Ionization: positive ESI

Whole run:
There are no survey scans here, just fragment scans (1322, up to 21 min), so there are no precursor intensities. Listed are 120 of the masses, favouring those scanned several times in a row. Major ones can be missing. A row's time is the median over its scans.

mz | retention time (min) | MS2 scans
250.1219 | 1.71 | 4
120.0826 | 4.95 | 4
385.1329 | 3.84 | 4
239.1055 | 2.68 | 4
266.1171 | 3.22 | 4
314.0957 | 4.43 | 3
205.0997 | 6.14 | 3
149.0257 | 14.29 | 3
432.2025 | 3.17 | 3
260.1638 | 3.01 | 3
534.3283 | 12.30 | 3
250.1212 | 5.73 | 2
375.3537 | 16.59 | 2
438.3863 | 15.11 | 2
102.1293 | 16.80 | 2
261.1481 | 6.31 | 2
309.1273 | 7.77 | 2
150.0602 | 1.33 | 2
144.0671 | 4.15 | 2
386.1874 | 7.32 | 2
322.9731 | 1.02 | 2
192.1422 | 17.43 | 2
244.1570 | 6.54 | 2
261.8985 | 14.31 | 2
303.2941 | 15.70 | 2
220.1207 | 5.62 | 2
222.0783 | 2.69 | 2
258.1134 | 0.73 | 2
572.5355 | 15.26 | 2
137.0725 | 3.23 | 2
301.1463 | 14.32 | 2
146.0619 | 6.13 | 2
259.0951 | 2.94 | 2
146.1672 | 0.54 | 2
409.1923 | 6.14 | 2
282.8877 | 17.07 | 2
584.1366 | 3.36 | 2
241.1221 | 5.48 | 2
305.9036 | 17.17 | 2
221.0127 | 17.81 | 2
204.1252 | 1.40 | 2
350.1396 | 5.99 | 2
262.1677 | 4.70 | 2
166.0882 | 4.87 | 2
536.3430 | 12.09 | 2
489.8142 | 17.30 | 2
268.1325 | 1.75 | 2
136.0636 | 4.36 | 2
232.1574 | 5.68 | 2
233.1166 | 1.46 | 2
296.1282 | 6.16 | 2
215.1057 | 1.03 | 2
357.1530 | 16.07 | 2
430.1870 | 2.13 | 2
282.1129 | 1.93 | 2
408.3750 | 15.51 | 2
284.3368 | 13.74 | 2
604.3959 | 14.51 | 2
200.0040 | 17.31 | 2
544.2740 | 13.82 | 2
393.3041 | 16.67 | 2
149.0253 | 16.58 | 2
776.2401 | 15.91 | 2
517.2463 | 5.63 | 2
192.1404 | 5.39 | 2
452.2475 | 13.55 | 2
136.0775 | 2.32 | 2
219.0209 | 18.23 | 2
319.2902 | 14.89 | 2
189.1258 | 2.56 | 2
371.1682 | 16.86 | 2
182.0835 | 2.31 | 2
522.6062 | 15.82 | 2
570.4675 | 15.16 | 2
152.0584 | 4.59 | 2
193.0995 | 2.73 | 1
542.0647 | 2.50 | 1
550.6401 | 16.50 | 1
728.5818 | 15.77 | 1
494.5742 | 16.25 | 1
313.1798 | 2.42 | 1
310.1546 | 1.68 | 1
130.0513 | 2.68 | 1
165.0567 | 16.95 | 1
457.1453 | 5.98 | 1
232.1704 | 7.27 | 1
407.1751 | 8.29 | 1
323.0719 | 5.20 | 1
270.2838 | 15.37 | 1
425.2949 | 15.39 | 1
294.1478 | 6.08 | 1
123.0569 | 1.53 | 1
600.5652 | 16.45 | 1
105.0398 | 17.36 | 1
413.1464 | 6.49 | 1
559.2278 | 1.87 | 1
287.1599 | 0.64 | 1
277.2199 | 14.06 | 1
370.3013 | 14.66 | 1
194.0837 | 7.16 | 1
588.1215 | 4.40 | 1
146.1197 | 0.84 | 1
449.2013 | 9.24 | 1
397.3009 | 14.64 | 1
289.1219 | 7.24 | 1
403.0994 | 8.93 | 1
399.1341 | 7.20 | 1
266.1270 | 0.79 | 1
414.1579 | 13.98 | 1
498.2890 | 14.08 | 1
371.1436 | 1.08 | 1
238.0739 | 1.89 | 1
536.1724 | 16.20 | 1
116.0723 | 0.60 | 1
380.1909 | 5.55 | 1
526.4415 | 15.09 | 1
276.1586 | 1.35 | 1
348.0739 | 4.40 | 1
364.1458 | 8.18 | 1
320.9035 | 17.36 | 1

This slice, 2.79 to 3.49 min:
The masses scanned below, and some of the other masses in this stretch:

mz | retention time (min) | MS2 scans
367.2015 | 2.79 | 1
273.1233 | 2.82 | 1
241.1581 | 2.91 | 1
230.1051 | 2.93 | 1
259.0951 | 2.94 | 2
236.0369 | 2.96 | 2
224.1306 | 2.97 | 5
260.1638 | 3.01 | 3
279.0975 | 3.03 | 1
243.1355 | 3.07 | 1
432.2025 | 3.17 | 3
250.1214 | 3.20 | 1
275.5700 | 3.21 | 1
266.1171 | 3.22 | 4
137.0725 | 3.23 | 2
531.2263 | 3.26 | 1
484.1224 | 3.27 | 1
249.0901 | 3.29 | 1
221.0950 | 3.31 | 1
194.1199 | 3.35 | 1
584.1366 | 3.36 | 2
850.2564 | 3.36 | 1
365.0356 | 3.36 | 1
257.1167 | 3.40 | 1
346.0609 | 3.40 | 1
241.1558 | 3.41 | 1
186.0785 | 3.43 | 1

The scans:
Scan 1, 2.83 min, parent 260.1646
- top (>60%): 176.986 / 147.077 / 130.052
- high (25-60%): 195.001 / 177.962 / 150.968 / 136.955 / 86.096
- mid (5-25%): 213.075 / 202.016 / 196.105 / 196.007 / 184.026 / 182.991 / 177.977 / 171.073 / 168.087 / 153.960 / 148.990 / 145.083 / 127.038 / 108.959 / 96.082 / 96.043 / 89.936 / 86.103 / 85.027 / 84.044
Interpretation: Tentative composition C11H22N3O4+. This scan alone may not settle the call. Much of the strong signal is not assigned to this ion.

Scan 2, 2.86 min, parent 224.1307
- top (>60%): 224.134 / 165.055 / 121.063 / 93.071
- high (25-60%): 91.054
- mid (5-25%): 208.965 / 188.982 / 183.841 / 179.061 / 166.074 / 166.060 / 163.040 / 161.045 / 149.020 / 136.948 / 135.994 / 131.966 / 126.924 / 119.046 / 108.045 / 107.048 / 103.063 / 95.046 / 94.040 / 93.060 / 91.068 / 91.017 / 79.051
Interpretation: Tentative composition C12H18NO3+. Confidence 0.87.
Peak assignments: 165.055 C9H9O3+; 121.063 C8H9O+; 108.045 C6H6NO+; 107.048 C7H7O+; 93.071 C7H9+; 91.054 C7H7+

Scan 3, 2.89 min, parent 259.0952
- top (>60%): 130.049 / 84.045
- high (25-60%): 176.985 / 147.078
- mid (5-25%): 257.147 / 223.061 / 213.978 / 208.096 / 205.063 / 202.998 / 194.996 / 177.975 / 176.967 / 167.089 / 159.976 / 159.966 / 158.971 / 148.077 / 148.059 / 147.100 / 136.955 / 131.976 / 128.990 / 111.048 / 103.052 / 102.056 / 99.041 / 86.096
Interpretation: Tentative composition C10H15N2O6+. Confidence 0.89. Class: Carboxylic acids and derivatives.
Peak assignments: 205.063 C10H9N2O3+; 148.077 C9H10NO+; 148.059 C5H10NO4+; 147.100 C7H15O3+; 147.078 C5H11N2O3+; 130.049 C5H8NO3+; 103.052 C3H7N2O2+; 102.056 C4H8NO2+; 86.096 C5H12N+; 84.045 C4H6NO+

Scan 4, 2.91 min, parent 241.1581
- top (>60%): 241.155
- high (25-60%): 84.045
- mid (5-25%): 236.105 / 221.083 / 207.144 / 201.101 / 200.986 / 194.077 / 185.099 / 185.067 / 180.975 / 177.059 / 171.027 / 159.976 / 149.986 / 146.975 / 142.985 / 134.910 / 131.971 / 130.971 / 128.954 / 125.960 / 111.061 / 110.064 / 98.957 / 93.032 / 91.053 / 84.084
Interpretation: Tentative composition C12H21N2O3+. This ion alone may not settle the call.

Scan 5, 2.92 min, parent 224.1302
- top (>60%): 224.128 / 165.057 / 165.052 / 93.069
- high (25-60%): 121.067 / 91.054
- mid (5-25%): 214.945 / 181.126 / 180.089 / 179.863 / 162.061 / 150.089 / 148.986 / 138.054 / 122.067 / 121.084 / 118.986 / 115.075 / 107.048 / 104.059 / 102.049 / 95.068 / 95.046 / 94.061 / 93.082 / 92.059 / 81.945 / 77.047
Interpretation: Composition C12H18NO3+; not identified further. Much of the strong signal is not assigned to this ion.

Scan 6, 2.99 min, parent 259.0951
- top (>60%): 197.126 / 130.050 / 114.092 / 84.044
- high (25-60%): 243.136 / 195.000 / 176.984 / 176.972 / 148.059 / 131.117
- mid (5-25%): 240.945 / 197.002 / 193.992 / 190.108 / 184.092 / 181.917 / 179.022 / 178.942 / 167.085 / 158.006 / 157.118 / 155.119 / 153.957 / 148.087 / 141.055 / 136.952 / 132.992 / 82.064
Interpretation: Tentative composition C10H15N2O6+. Much of the strong signal is not assigned to this ion.

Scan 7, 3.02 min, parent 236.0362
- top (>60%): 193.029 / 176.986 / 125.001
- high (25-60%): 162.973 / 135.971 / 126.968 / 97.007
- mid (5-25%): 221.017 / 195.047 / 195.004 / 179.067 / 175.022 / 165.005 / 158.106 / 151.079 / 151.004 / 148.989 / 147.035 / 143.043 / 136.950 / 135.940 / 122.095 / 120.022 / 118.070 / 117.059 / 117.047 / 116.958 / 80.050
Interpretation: Neutral losses: HNCO to 193.029. By mass alone: 80.050 C5H6N+. No formula scored well. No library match.

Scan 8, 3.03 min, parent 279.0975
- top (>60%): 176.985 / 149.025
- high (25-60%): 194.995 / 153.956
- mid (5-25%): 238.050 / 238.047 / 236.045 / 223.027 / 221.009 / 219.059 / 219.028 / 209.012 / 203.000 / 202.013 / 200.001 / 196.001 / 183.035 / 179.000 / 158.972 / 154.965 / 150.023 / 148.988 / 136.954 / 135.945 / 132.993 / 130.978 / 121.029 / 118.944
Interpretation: Likely metal adduct ion. Confidence 0.58.

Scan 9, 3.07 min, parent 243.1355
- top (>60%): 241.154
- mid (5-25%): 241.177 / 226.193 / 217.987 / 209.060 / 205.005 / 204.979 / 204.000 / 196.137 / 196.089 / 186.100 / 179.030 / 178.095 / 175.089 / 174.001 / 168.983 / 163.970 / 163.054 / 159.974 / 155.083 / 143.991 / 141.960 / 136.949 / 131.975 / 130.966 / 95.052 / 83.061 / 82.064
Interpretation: Composition C11H19N2O4+; not identified further. This ion alone may not settle the call. Much of the strong signal is not assigned to this ion.

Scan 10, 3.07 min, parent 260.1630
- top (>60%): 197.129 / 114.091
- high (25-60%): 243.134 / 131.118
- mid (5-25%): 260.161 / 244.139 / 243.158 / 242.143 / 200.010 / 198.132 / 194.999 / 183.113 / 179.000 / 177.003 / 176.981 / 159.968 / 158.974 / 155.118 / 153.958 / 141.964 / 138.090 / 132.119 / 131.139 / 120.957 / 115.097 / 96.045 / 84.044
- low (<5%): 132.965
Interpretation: Ion C11H22N3O4+, likely [M+H]+ of C11H21N3O4; structure open. Confidence 0.94. Class: Carboxylic acids and derivatives.
Peak assignments: 260.161 C11H22N3O4+ (precursor); 243.134 C11H19N2O4+; 197.129 C10H17N2O2+; 183.113 C9H15N2O2+; 155.118 C8H15N2O+; 138.090 C8H12NO+; 131.118 C6H15N2O+; 114.091 C6H12NO+; 96.045 C5H6NO+; 84.044 C4H6NO+
Candidates for C11H21N3O4 [M+H]+, with the chance of each: CC(=O)NCCCCNC(=O)CCC(N)C(=O)O (in silico), p=0.18; other, p=0.82

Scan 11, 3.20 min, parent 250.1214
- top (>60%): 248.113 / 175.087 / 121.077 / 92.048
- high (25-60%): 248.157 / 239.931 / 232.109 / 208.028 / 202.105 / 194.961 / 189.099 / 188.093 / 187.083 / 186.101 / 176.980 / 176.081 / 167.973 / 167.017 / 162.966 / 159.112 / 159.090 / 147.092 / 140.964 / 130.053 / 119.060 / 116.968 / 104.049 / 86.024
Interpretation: Tentative composition C12H16N3O3+. Much of the strong signal is not assigned to this ion.

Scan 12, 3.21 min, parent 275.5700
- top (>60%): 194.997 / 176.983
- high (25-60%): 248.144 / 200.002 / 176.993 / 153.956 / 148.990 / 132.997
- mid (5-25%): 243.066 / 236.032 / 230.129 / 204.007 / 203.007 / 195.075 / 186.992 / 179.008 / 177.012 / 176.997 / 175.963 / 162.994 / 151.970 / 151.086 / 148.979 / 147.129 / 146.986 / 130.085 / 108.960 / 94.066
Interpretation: No formula scored well. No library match.

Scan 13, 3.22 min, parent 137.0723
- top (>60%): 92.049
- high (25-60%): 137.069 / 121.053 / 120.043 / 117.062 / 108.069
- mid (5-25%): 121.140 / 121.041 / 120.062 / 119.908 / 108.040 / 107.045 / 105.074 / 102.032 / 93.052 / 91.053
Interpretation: Composition C7H9N2O+; not identified further. Confidence 1.00.
Peak assignments: 121.041 C6H5N2O+; 120.043 C7H6NO+; 102.032 C7H4N+; 92.049 C6H6N+

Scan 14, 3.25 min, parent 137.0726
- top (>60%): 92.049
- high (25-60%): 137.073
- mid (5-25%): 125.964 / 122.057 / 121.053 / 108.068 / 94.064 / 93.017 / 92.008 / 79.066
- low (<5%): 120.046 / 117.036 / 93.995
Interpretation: Composition C7H9N2O+; not identified further. Confidence 0.97.
Peak assignments: 94.064 C6H8N+; 92.049 C6H6N+

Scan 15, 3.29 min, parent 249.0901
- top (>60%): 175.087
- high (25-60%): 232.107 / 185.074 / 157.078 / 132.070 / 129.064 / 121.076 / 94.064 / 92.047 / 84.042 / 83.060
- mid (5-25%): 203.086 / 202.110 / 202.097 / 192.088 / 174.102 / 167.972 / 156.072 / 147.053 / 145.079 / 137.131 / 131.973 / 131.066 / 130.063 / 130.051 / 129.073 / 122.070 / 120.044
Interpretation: Tentative composition C12H13N2O4+. Confidence 0.61.
Peak assignments: 175.087 C10H11N2O+; 130.051 C5H8NO3+; 121.076 C7H9N2+; 120.044 C7H6NO+; 94.064 C6H8N+; 83.060 C4H7N2+

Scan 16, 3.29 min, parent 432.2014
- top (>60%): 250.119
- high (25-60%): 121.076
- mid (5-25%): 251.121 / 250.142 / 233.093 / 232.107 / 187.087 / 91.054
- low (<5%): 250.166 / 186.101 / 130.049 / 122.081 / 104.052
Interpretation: Tentative formulas, best first: C18H30N3O9+, score 0.18. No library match.

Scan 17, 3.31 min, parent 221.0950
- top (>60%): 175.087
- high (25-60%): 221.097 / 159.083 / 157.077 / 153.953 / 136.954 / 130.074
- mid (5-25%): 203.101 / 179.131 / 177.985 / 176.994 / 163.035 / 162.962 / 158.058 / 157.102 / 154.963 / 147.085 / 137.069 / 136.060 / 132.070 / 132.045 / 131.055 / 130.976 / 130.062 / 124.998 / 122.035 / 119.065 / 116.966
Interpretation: Tentative composition C11H13N2O3+. This scan alone may not settle the call. Much of the strong signal is not assigned to this ion.

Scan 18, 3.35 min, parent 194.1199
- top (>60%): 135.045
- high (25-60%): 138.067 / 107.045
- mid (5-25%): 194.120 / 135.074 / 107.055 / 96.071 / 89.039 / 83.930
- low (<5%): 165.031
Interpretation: Tentative composition C11H16NO2+. This scan alone may not settle the call. Confidence 0.83.
Peak assignments: 194.120 C11H16NO2+ (precursor); 135.045 C8H7O2+; 89.039 C7H5+

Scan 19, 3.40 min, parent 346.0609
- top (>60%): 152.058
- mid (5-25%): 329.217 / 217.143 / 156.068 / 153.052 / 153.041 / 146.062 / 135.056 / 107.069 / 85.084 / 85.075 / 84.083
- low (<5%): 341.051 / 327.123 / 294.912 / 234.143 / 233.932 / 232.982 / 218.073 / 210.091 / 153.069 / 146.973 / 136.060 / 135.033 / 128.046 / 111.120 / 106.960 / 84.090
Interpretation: Tentative composition C10H13N5O7P+.

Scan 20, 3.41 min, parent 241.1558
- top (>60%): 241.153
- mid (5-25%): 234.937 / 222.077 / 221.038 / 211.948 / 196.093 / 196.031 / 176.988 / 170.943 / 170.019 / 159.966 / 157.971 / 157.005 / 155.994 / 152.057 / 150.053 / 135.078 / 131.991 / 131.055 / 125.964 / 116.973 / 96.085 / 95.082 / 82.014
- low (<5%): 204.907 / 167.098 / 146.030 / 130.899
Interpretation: Tentative composition C12H21N2O3+. This ion alone may not settle the call. Much of the strong signal is not assigned to this ion.

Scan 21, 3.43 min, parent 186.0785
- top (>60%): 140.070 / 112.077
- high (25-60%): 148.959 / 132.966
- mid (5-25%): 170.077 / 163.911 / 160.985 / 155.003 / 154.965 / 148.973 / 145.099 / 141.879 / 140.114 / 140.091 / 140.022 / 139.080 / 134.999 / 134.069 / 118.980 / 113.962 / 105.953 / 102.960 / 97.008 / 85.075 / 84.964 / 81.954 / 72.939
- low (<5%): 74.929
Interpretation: Tentative composition C8H12NO4+. Much of the strong signal is not assigned to this ion.

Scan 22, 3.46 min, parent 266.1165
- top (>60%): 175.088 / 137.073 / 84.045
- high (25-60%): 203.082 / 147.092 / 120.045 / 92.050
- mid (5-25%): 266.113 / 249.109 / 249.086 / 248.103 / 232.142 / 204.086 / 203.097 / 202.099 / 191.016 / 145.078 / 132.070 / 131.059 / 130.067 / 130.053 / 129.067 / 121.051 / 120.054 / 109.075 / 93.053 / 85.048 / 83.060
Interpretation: Ion C12H16N3O4+, likely [M+H]+ of C12H15N3O4; structure open. Confidence 0.74.
Peak assignments: 266.113 C12H16N3O4+ (precursor); 249.086 C12H13N2O4+; 248.103 C12H14N3O3+; 203.082 C11H11N2O2+; 202.099 C11H12N3O+; 175.088 C10H11N2O+; 147.092 C9H11N2+; 137.073 C7H9N2O+; 131.059 C8H7N2+; 130.067 C9H8N+; 129.067 C5H9N2O2+; 121.051 C4H9O4+; 120.054 C6H6N3+; 120.045 C7H6NO+; 109.075 C6H9N2+; 92.050 C6H6N+; 84.045 C4H6NO+; 83.060 C4H7N2+

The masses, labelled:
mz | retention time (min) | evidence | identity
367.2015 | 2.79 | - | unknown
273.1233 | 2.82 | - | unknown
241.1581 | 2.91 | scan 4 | tentatively C12H21N2O3+
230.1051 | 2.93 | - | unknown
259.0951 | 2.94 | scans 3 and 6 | tentatively C10H15N2O6+
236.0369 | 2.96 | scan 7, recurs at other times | unknown (perhaps background, or a peak's tail)
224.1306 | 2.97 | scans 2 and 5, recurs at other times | tentatively C12H18NO3+ (perhaps background, or a peak's tail)
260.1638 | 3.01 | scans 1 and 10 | probably C11H21N3O4 [M+H]+
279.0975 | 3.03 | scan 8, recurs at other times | probably a metal adduct ion (perhaps background, or a peak's tail)
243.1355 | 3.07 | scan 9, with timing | probably [M+H-NH3]+ of the molecule that gives 260.1638 (C11H21N3O4)
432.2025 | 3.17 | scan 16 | unknown
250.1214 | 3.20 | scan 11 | tentatively C12H16N3O3+ (the spectrum may be mixed)
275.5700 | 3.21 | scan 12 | unknown
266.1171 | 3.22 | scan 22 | probably C12H15N3O4 [M+H]+
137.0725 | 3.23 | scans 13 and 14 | C7H9N2O+
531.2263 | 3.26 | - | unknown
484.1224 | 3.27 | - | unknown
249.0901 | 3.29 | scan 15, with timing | probably [M+H-NH3]+ of the molecule that gives 266.1171 (C12H15N3O4)
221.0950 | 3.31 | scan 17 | tentatively C11H13N2O3+ (the spectrum may be mixed)
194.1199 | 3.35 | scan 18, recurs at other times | tentatively C11H16NO2+ (perhaps background, or a peak's tail)
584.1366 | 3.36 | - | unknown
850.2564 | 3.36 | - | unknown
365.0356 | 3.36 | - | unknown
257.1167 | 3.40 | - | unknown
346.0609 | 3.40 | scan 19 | tentatively C10H13N5O7P+
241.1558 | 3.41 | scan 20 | tentatively C12H21N2O3+ (the spectrum may be mixed)
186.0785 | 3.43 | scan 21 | tentatively C8H12NO4+ (the spectrum may be mixed)

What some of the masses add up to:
- At 3.01 min, 2 masses probably come from one molecule, C11H21N3O4: 260.1638 [M+H]+ and 243.1355 [M+H-NH3]+.
- At 3.22 min, 2 masses probably come from one molecule, C12H15N3O4: 266.1171 [M+H]+ and 249.0901 [M+H-NH3]+.